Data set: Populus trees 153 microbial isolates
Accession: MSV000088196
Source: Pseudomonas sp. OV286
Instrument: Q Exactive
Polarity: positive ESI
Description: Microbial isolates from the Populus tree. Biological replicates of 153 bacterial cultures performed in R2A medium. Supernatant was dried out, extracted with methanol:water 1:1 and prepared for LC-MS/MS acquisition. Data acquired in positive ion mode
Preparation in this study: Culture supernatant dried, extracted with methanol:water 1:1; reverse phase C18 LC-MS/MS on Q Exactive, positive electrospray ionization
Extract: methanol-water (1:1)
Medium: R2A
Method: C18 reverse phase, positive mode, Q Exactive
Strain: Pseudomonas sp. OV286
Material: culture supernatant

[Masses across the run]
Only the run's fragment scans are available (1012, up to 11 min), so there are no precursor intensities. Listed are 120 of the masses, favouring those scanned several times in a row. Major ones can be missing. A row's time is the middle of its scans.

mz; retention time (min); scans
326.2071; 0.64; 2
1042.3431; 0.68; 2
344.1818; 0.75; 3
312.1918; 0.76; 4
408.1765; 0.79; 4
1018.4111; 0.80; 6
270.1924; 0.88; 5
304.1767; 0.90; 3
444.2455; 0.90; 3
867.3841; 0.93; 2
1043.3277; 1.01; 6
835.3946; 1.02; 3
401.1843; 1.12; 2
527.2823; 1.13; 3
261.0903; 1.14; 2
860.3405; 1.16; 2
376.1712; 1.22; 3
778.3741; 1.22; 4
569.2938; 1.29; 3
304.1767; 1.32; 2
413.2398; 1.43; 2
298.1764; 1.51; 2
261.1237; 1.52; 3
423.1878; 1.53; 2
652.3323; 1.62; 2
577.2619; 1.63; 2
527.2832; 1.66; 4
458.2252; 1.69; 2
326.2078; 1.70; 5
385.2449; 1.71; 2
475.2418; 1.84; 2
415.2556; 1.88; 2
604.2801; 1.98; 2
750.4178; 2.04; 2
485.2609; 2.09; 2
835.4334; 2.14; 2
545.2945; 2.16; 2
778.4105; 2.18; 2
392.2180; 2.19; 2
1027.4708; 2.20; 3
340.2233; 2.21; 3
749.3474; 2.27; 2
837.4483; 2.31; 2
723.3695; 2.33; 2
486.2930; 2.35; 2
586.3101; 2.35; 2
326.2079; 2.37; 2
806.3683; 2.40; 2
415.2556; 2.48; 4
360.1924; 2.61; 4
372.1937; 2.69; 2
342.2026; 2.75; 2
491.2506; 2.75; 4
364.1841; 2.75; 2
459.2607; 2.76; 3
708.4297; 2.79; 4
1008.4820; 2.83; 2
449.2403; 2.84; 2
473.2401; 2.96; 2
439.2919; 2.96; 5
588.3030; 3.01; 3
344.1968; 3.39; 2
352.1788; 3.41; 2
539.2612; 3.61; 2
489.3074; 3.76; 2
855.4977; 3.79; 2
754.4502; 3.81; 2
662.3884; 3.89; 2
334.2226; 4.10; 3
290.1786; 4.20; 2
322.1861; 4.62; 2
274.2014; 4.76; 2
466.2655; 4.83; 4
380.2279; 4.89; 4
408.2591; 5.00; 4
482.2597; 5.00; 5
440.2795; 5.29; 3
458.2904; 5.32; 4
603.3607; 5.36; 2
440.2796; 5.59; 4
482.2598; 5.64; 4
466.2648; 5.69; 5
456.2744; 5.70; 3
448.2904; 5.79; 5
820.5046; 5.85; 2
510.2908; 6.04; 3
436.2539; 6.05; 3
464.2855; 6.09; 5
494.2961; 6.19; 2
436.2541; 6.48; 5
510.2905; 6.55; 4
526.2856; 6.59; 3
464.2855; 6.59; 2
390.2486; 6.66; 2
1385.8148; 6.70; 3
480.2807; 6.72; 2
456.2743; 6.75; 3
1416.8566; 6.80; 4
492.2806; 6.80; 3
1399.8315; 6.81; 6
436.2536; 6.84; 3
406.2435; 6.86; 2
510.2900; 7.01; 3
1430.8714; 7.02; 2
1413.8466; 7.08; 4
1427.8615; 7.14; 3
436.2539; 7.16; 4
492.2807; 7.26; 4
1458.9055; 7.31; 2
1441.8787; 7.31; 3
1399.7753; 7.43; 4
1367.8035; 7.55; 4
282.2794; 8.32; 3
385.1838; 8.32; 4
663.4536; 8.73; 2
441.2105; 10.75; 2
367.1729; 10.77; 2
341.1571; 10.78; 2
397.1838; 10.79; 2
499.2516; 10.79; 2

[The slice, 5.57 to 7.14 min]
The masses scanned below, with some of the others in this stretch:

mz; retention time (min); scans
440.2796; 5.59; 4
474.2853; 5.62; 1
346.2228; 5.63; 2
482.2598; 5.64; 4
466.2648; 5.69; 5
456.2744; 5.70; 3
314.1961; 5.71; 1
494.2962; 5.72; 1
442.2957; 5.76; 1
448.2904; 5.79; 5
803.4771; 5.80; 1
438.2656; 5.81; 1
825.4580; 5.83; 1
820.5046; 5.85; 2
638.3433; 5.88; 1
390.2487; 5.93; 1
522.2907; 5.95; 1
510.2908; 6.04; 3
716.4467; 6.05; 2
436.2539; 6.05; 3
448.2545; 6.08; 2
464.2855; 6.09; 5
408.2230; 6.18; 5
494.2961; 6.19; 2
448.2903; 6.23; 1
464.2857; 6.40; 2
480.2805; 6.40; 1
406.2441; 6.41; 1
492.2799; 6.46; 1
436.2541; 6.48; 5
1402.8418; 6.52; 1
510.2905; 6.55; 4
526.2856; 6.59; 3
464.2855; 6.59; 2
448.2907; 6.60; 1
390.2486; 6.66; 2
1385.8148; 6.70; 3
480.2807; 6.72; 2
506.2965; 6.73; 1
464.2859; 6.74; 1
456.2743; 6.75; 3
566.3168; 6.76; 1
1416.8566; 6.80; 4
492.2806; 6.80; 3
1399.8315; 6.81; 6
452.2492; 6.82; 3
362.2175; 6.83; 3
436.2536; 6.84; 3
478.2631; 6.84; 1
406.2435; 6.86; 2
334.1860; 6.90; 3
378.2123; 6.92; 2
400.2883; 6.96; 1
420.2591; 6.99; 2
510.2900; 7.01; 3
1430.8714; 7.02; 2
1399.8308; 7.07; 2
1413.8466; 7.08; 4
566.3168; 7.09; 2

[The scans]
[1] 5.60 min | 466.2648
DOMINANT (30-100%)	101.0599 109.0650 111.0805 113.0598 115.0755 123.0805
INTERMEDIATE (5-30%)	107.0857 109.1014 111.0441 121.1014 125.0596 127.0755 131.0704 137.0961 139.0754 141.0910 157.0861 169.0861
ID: Likely formula C21H36O10 ([M+NH4]+, ion C21H40NO10+).
Peak formulas, by exact mass:
101.0599: C5H9O2+
107.0857: C8H11+
109.0650: C7H9O+
109.1014: C8H13+
111.0441: C6H7O2+
111.0805: C7H11O+
113.0598: C6H9O2+
115.0755: C6H11O2+
121.1014: C9H13+
123.0805: C8H11O+
125.0596: C7H9O2+
127.0755: C7H11O2+
131.0704: C6H11O3+
137.0961: C9H13O+
139.0754: C8H11O2+
141.0910: C8H13O2+
157.0861: C8H13O3+
169.0861: C9H13O3+

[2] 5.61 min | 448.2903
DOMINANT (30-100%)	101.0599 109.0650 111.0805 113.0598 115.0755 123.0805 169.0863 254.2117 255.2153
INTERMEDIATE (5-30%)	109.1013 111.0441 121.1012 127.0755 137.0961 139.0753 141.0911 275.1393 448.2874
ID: Composition C22H42NO8+; not identified further.
Peak formulas, by exact mass:
101.0599: C5H9O2+
109.0650: C7H9O+
109.1013: C8H13+
111.0441: C6H7O2+
111.0805: C7H11O+
113.0598: C6H9O2+
115.0755: C6H11O2+
121.1012: C9H13+
123.0805: C8H11O+
127.0755: C7H11O2+
137.0961: C9H13O+
139.0753: C8H11O2+
141.0911: C8H13O2+
169.0863: C9H13O3+
254.2117: C15H28NO2+
448.2874: C22H42NO8+ precursor

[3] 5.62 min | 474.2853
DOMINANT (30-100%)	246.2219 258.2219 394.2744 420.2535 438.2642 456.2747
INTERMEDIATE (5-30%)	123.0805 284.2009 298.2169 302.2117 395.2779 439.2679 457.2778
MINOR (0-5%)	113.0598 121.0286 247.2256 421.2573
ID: Composition C27H40NO6+; not identified further.
Peak formulas, by exact mass:
123.0805: C8H11O+
246.2219: C17H28N+
258.2219: C18H28N+
284.2009: C19H26NO+
298.2169: C20H28NO+
302.2117: C19H28NO2+
394.2744: C26H36NO2+ loss of CH4O4
420.2535: C27H34NO3+ loss of 3 H2O
438.2642: C27H36NO4+ loss of 2 H2O
456.2747: C27H38NO5+ loss of H2O

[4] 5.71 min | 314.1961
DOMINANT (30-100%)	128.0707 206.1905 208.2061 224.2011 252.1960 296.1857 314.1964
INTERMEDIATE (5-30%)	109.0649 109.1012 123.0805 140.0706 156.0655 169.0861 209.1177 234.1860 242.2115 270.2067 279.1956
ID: Composition C16H28NO5+; not identified further.
Peak formulas, by exact mass:
109.0649: C7H9O+
109.1012: C8H13+
123.0805: C8H11O+
128.0707: C6H10NO2+
140.0706: C7H10NO2+
156.0655: C7H10NO3+
169.0861: C9H13O3+
206.1905: C14H24N+
208.2061: C14H26N+
209.1177: C12H17O3+
224.2011: C14H26NO+ loss of C2H2O4
234.1860: C15H24NO+ loss of CH4O4
242.2115: C14H28NO2+ loss of C2O3
252.1960: C15H26NO2+ loss of CH2O3
270.2067: C15H28NO3+ loss of CO2
296.1857: C16H26NO4+ loss of H2O
314.1964: C16H28NO5+ precursor

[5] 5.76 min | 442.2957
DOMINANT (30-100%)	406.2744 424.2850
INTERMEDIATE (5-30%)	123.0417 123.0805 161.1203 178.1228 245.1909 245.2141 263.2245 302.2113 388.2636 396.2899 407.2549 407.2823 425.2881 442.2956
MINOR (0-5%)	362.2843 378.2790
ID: Composition C27H40NO4+; not identified further.
Peak formulas, by exact mass:
123.0805: C8H11O+
178.1228: C11H16NO+
245.1909: C17H25O+
245.2141: C17H27N+•
263.2245: C17H29NO+•
302.2113: C19H28NO2+
362.2843: C26H36N+ loss of CH4O4
378.2790: C26H36NO+ loss of CH2O2 + H2O
388.2636: C27H34NO+ loss of 3 H2O
396.2899: C26H38NO2+ loss of CH2O2
406.2744: C27H36NO2+ loss of 2 H2O
424.2850: C27H38NO3+ loss of H2O
442.2956: C27H40NO4+ precursor

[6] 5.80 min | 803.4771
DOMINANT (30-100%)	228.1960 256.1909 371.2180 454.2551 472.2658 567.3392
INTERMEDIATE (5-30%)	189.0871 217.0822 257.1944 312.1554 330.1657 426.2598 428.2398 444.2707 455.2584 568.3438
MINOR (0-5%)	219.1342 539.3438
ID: Tentative composition C37H67N6O13+.
Peak formulas, by exact mass:
189.0871: C7H13N2O4+
217.0822: C8H13N2O5+
228.1960: C13H26NO2+
256.1909: C14H26NO3+
312.1554: C14H22N3O5+
330.1657: C14H24N3O6+
426.2598: C21H36N3O6+
428.2398: C20H34N3O7+
444.2707: C21H38N3O7+
454.2551: C22H36N3O7+
472.2658: C22H38N3O8+

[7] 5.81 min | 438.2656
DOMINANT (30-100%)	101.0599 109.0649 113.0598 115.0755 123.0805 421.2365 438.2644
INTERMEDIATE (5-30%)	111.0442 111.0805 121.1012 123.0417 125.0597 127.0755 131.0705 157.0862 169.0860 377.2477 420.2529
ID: Tentative composition C27H36NO4+. Another ion of the same compound would help confirm this.
Peak formulas, by exact mass:
101.0599: C5H9O2+
109.0649: C7H9O+
111.0442: C6H7O2+
111.0805: C7H11O+
113.0598: C6H9O2+
115.0755: C6H11O2+
121.1012: C9H13+
123.0805: C8H11O+
125.0597: C7H9O2+
127.0755: C7H11O2+
131.0705: C6H11O3+
157.0862: C8H13O3+
169.0860: C9H13O3+
377.2477: C26H33O2+ loss of CH3NO2
420.2529: C27H34NO3+ loss of H2O
421.2365: C27H33O4+ loss of NH3
438.2644: C27H36NO4+ precursor

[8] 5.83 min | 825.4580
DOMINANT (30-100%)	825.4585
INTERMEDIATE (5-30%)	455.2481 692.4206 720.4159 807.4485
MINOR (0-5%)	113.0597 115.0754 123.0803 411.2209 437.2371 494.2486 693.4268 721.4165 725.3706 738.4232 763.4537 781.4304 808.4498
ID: Losses from the precursor: H2O to 807.4485. Small ions: 123.0803 C8H11O+, 115.0754 C6H11O2+, 113.0597 C6H9O2+.

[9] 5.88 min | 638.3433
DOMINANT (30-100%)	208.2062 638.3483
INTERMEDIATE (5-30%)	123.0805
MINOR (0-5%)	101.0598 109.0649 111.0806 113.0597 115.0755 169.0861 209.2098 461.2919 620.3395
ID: Formula candidates: C35H48N3O8+ 0.08. Small ions: 123.0805 C8H11O+, 113.0597 C6H9O2+.

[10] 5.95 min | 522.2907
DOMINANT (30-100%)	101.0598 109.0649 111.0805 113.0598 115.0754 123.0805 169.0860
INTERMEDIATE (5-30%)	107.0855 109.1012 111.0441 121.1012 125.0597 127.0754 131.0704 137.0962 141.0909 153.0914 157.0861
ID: Likely formula C24H40O11 ([M+NH4]+, ion C24H44NO11+).
Peak formulas, by exact mass:
101.0598: C5H9O2+
107.0855: C8H11+
109.0649: C7H9O+
109.1012: C8H13+
111.0441: C6H7O2+
111.0805: C7H11O+
113.0598: C6H9O2+
115.0754: C6H11O2+
121.1012: C9H13+
123.0805: C8H11O+
125.0597: C7H9O2+
127.0754: C7H11O2+
131.0704: C6H11O3+
137.0962: C9H13O+
141.0909: C8H13O2+
153.0914: C9H13O2+
157.0861: C8H13O3+
169.0860: C9H13O3+

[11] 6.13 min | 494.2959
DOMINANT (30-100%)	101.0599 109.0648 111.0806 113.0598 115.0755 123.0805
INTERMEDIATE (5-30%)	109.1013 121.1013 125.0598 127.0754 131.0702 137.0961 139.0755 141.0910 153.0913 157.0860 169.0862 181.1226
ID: Likely formula C23H40O10 ([M+NH4]+, ion C23H44NO10+).
Peak formulas, by exact mass:
101.0599: C5H9O2+
109.0648: C7H9O+
109.1013: C8H13+
111.0806: C7H11O+
113.0598: C6H9O2+
115.0755: C6H11O2+
121.1013: C9H13+
123.0805: C8H11O+
125.0598: C7H9O2+
127.0754: C7H11O2+
131.0702: C6H11O3+
137.0961: C9H13O+
139.0755: C8H11O2+
141.0910: C8H13O2+
153.0913: C9H13O2+
157.0860: C8H13O3+
169.0862: C9H13O3+
181.1226: C11H17O2+

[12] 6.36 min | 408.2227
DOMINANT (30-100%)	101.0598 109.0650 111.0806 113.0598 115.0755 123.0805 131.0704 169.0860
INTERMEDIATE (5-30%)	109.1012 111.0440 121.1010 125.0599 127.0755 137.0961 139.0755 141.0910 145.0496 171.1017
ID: Likely formula C18H30O9 ([M+NH4]+, ion C18H34NO9+).
Peak formulas, by exact mass:
101.0598: C5H9O2+
109.0650: C7H9O+
109.1012: C8H13+
111.0440: C6H7O2+
111.0806: C7H11O+
113.0598: C6H9O2+
115.0755: C6H11O2+
121.1010: C9H13+
123.0805: C8H11O+
125.0599: C7H9O2+
127.0755: C7H11O2+
131.0704: C6H11O3+
137.0961: C9H13O+
139.0755: C8H11O2+
141.0910: C8H13O2+
145.0496: C6H9O4+
169.0860: C9H13O3+
171.1017: C9H15O3+

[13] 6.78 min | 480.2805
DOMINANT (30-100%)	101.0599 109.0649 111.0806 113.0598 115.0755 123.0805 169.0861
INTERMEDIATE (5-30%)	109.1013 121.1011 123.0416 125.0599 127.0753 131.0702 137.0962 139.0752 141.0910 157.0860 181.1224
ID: Formula candidates: C22H42NO10+ 0.86. The first would be C22H38O10 as [M+NH4]+. Assuming C22H42NO10+: peaks explained: 181.1224 C11H17O2+, 169.0861 C9H13O3+, 157.0860 C8H13O3+, 141.0910 C8H13O2+, 139.0752 C8H11O2+, 137.0962 C9H13O+, 131.0702 C6H11O3+, 127.0753 C7H11O2+, 125.0599 C7H9O2+, 123.0805 C8H11O+, 121.1011 C9H13+, 115.0755 C6H11O2+, 113.0598 C6H9O2+, 111.0806 C7H11O+, 109.1013 C8H13+, 109.0649 C7H9O+, 101.0599 C5H9O2+.

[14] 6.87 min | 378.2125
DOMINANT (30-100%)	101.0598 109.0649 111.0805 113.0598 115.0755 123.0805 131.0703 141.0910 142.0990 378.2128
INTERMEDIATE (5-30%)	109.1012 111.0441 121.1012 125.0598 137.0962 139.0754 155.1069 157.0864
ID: Tentative composition C17H32NO8+.
Peak formulas, by exact mass:
101.0598: C5H9O2+
109.0649: C7H9O+
109.1012: C8H13+
111.0441: C6H7O2+
111.0805: C7H11O+
113.0598: C6H9O2+
115.0755: C6H11O2+
121.1012: C9H13+
123.0805: C8H11O+
125.0598: C7H9O2+
131.0703: C6H11O3+
137.0962: C9H13O+
139.0754: C8H11O2+
141.0910: C8H13O2+
155.1069: C9H15O2+
157.0864: C8H13O3+
378.2128: C17H32NO8+ precursor

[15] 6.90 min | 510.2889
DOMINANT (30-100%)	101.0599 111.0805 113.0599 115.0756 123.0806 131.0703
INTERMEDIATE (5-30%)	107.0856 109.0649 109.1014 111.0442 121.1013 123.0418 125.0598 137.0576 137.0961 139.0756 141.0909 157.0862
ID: Formula candidates: C27H44NO6S+ 0.81. Assuming C27H44NO6S+: assigned ions: 157.0862 C8H13O3+, 141.0909 C8H13O2+, 139.0756 C8H11O2+, 137.0961 C9H13O+, 131.0703 C6H11O3+, 125.0598 C7H9O2+, 123.0806 C8H11O+, 121.1013 C9H13+, 115.0756 C6H11O2+, 113.0599 C6H9O2+, 111.0805 C7H11O+, 111.0442 C6H7O2+, 109.1014 C8H13+, 109.0649 C7H9O+, 107.0856 C8H11+, 101.0599 C5H9O2+.

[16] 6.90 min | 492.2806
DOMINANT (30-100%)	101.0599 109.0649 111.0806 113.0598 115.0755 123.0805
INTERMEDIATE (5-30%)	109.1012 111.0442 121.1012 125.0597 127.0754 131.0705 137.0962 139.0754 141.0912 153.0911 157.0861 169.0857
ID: Likely formula C23H38O10 ([M+NH4]+, ion C23H42NO10+).
Peak formulas, by exact mass:
101.0599: C5H9O2+
109.0649: C7H9O+
109.1012: C8H13+
111.0442: C6H7O2+
111.0806: C7H11O+
113.0598: C6H9O2+
115.0755: C6H11O2+
121.1012: C9H13+
123.0805: C8H11O+
125.0597: C7H9O2+
127.0754: C7H11O2+
131.0705: C6H11O3+
137.0962: C9H13O+
139.0754: C8H11O2+
141.0912: C8H13O2+
153.0911: C9H13O2+
157.0861: C8H13O3+
169.0857: C9H13O3+

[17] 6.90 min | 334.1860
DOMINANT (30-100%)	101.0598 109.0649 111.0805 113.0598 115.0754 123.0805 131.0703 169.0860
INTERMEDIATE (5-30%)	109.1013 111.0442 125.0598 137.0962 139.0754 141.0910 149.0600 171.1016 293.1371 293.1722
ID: Likely formula C15H24O7 ([M+NH4]+, ion C15H28NO7+).
Peak formulas, by exact mass:
101.0598: C5H9O2+
109.0649: C7H9O+
109.1013: C8H13+
111.0442: C6H7O2+
111.0805: C7H11O+
113.0598: C6H9O2+
115.0754: C6H11O2+
123.0805: C8H11O+
125.0598: C7H9O2+
131.0703: C6H11O3+
137.0962: C9H13O+
139.0754: C8H11O2+
141.0910: C8H13O2+
149.0600: C9H9O2+
169.0860: C9H13O3+
171.1016: C9H15O3+

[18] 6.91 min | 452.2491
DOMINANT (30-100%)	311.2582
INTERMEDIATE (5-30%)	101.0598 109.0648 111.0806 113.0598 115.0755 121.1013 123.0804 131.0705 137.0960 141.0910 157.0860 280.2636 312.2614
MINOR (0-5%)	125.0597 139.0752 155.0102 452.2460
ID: Formula candidates: C20H38NO10+ 0.89. The first would be C20H34O10 as [M+NH4]+. Assuming C20H38NO10+: fragment formulas: 311.2582 C19H35O3+, 157.0860 C8H13O3+, 141.0910 C8H13O2+, 139.0752 C8H11O2+, 137.0960 C9H13O+, 131.0705 C6H11O3+, 125.0597 C7H9O2+, 123.0804 C8H11O+, 121.1013 C9H13+, 115.0755 C6H11O2+, 113.0598 C6H9O2+, 111.0806 C7H11O+, 109.0648 C7H9O+, 101.0598 C5H9O2+.

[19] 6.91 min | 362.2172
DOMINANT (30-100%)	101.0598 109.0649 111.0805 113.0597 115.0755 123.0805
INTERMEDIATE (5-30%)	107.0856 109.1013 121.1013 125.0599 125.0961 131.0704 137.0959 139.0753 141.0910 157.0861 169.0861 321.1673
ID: Likely formula C17H28O7 ([M+NH4]+, ion C17H32NO7+).
Peak formulas, by exact mass:
101.0598: C5H9O2+
107.0856: C8H11+
109.0649: C7H9O+
109.1013: C8H13+
111.0805: C7H11O+
113.0597: C6H9O2+
115.0755: C6H11O2+
121.1013: C9H13+
123.0805: C8H11O+
125.0599: C7H9O2+
125.0961: C8H13O+
131.0704: C6H11O3+
137.0959: C9H13O+
139.0753: C8H11O2+
141.0910: C8H13O2+
157.0861: C8H13O3+
169.0861: C9H13O3+

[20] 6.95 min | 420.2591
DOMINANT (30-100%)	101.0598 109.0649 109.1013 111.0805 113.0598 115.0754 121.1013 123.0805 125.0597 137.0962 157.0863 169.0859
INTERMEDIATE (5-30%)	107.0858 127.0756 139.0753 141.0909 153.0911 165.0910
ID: Likely formula C20H34O8 ([M+NH4]+, ion C20H38NO8+).
Peak formulas, by exact mass:
101.0598: C5H9O2+
107.0858: C8H11+
109.0649: C7H9O+
109.1013: C8H13+
111.0805: C7H11O+
113.0598: C6H9O2+
115.0754: C6H11O2+
121.1013: C9H13+
123.0805: C8H11O+
125.0597: C7H9O2+
127.0756: C7H11O2+
137.0962: C9H13O+
139.0753: C8H11O2+
141.0909: C8H13O2+
153.0911: C9H13O2+
157.0863: C8H13O3+
165.0910: C10H13O2+
169.0859: C9H13O3+

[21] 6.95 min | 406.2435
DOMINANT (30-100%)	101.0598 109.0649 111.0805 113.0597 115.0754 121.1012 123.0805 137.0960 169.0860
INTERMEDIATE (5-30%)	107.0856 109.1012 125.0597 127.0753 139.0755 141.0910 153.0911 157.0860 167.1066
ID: Likely formula C19H32O8 ([M+NH4]+, ion C19H36NO8+).
Peak formulas, by exact mass:
101.0598: C5H9O2+
107.0856: C8H11+
109.0649: C7H9O+
109.1012: C8H13+
111.0805: C7H11O+
113.0597: C6H9O2+
115.0754: C6H11O2+
121.1012: C9H13+
123.0805: C8H11O+
125.0597: C7H9O2+
127.0753: C7H11O2+
137.0960: C9H13O+
139.0755: C8H11O2+
141.0910: C8H13O2+
153.0911: C9H13O2+
157.0860: C8H13O3+
167.1066: C10H15O2+
169.0860: C9H13O3+

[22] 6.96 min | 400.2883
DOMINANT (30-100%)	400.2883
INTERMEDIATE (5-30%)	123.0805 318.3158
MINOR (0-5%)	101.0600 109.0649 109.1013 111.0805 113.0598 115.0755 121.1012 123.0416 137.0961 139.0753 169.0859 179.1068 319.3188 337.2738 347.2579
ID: Formula candidates: C22H42NO3S+ 0.68. The first would be C22H41NO3S as [M+H]+. Assuming C22H42NO3S+: fragments: 337.2738 C21H37O3+, 318.3158 C22H40N+, 179.1068 C11H15O2+, 169.0859 C9H13O3+, 139.0753 C8H11O2+, 137.0961 C9H13O+, 123.0805 C8H11O+, 121.1012 C9H13+, 115.0755 C6H11O2+, 113.0598 C6H9O2+, 111.0805 C7H11O+, 109.1013 C8H13+, 109.0649 C7H9O+, 101.0600 C5H9O2+.

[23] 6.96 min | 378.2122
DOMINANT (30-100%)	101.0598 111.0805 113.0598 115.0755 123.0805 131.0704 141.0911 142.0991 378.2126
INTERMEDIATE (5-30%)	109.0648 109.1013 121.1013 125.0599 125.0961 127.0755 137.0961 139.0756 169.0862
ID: Tentative composition C17H32NO8+.
Peak formulas, by exact mass:
101.0598: C5H9O2+
109.0648: C7H9O+
109.1013: C8H13+
111.0805: C7H11O+
113.0598: C6H9O2+
115.0755: C6H11O2+
121.1013: C9H13+
123.0805: C8H11O+
125.0599: C7H9O2+
125.0961: C8H13O+
127.0755: C7H11O2+
131.0704: C6H11O3+
137.0961: C9H13O+
139.0756: C8H11O2+
141.0911: C8H13O2+
169.0862: C9H13O3+
378.2126: C17H32NO8+ precursor

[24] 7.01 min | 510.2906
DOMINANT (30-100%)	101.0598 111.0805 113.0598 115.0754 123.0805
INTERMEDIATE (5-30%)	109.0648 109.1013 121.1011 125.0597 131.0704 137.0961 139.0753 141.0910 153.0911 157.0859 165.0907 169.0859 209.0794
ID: Tentative composition C23H44NO11+. Another ion of the same compound would help confirm this.
Peak formulas, by exact mass:
101.0598: C5H9O2+
109.0648: C7H9O+
109.1013: C8H13+
111.0805: C7H11O+
113.0598: C6H9O2+
115.0754: C6H11O2+
121.1011: C9H13+
123.0805: C8H11O+
125.0597: C7H9O2+
131.0704: C6H11O3+
137.0961: C9H13O+
139.0753: C8H11O2+
141.0910: C8H13O2+
153.0911: C9H13O2+
157.0859: C8H13O3+
165.0907: C10H13O2+
169.0859: C9H13O3+

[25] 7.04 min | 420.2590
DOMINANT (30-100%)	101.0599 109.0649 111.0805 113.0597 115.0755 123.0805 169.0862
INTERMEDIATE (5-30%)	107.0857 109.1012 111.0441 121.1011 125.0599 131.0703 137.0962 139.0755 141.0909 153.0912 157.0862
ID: Likely formula C20H34O8 ([M+NH4]+, ion C20H38NO8+).
Peak formulas, by exact mass:
101.0599: C5H9O2+
107.0857: C8H11+
109.0649: C7H9O+
109.1012: C8H13+
111.0441: C6H7O2+
111.0805: C7H11O+
113.0597: C6H9O2+
115.0755: C6H11O2+
121.1011: C9H13+
123.0805: C8H11O+
125.0599: C7H9O2+
131.0703: C6H11O3+
137.0962: C9H13O+
139.0755: C8H11O2+
141.0909: C8H13O2+
153.0912: C9H13O2+
157.0862: C8H13O3+
169.0862: C9H13O3+

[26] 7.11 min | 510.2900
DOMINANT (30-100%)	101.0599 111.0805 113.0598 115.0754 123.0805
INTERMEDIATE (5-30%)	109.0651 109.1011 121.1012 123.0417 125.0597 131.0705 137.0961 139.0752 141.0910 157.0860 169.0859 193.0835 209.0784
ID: Tentative composition C23H44NO11+. Another ion of the same compound would help confirm this.
Peak formulas, by exact mass:
101.0599: C5H9O2+
109.0651: C7H9O+
109.1011: C8H13+
111.0805: C7H11O+
113.0598: C6H9O2+
115.0754: C6H11O2+
121.1012: C9H13+
123.0805: C8H11O+
125.0597: C7H9O2+
131.0705: C6H11O3+
137.0961: C9H13O+
139.0752: C8H11O2+
141.0910: C8H13O2+
157.0860: C8H13O3+
169.0859: C9H13O3+

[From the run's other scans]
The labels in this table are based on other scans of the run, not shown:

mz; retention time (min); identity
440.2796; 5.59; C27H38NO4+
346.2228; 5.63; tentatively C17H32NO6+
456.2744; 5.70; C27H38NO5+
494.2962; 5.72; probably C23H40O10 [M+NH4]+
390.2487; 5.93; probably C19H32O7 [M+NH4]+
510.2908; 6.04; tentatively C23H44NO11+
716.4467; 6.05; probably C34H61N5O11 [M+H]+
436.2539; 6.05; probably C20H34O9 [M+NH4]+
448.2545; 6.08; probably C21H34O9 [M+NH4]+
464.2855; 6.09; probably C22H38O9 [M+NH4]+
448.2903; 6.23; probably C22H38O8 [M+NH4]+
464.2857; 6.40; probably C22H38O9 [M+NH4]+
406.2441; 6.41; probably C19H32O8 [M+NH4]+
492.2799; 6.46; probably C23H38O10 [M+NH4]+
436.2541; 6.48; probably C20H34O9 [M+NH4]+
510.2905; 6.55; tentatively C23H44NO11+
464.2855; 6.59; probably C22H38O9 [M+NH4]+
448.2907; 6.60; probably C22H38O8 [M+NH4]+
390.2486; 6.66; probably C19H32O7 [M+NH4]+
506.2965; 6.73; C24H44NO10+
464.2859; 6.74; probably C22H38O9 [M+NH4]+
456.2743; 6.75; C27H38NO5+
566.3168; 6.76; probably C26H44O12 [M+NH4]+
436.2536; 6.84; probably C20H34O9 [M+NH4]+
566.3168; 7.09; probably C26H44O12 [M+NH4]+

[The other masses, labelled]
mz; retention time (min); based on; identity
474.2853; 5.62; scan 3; C27H40NO6+
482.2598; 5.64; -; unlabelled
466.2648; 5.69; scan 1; probably C21H36O10 [M+NH4]+
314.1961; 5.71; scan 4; C16H28NO5+
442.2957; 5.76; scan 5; C27H40NO4+
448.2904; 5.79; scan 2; C22H42NO8+
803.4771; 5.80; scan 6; tentatively C37H67N6O13+
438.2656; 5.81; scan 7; tentatively C27H36NO4+
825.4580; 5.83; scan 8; unlabelled
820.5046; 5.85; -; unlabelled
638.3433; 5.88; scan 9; unlabelled
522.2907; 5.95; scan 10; probably C24H40O11 [M+NH4]+
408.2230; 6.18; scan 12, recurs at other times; probably C18H30O9 [M+NH4]+ (perhaps background, or a peak's tail)
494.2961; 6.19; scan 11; probably C23H40O10 [M+NH4]+
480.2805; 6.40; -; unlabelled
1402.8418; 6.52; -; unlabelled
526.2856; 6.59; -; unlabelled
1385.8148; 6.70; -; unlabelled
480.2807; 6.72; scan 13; unlabelled
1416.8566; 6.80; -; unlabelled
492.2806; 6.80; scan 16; probably C23H38O10 [M+NH4]+
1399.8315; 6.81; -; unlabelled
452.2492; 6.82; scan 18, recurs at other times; unlabelled (perhaps background, or a peak's tail)
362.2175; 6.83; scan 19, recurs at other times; probably C17H28O7 [M+NH4]+ (perhaps background, or a peak's tail)
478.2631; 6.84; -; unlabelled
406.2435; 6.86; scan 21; probably C19H32O8 [M+NH4]+
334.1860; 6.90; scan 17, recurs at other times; probably C15H24O7 [M+NH4]+ (perhaps background, or a peak's tail)
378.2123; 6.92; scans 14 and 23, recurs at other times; tentatively C17H32NO8+ (perhaps background, or a peak's tail)
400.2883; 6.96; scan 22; unlabelled
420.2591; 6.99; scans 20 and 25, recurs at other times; probably C20H34O8 [M+NH4]+ (perhaps background, or a peak's tail)
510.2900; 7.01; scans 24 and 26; tentatively C23H44NO11+
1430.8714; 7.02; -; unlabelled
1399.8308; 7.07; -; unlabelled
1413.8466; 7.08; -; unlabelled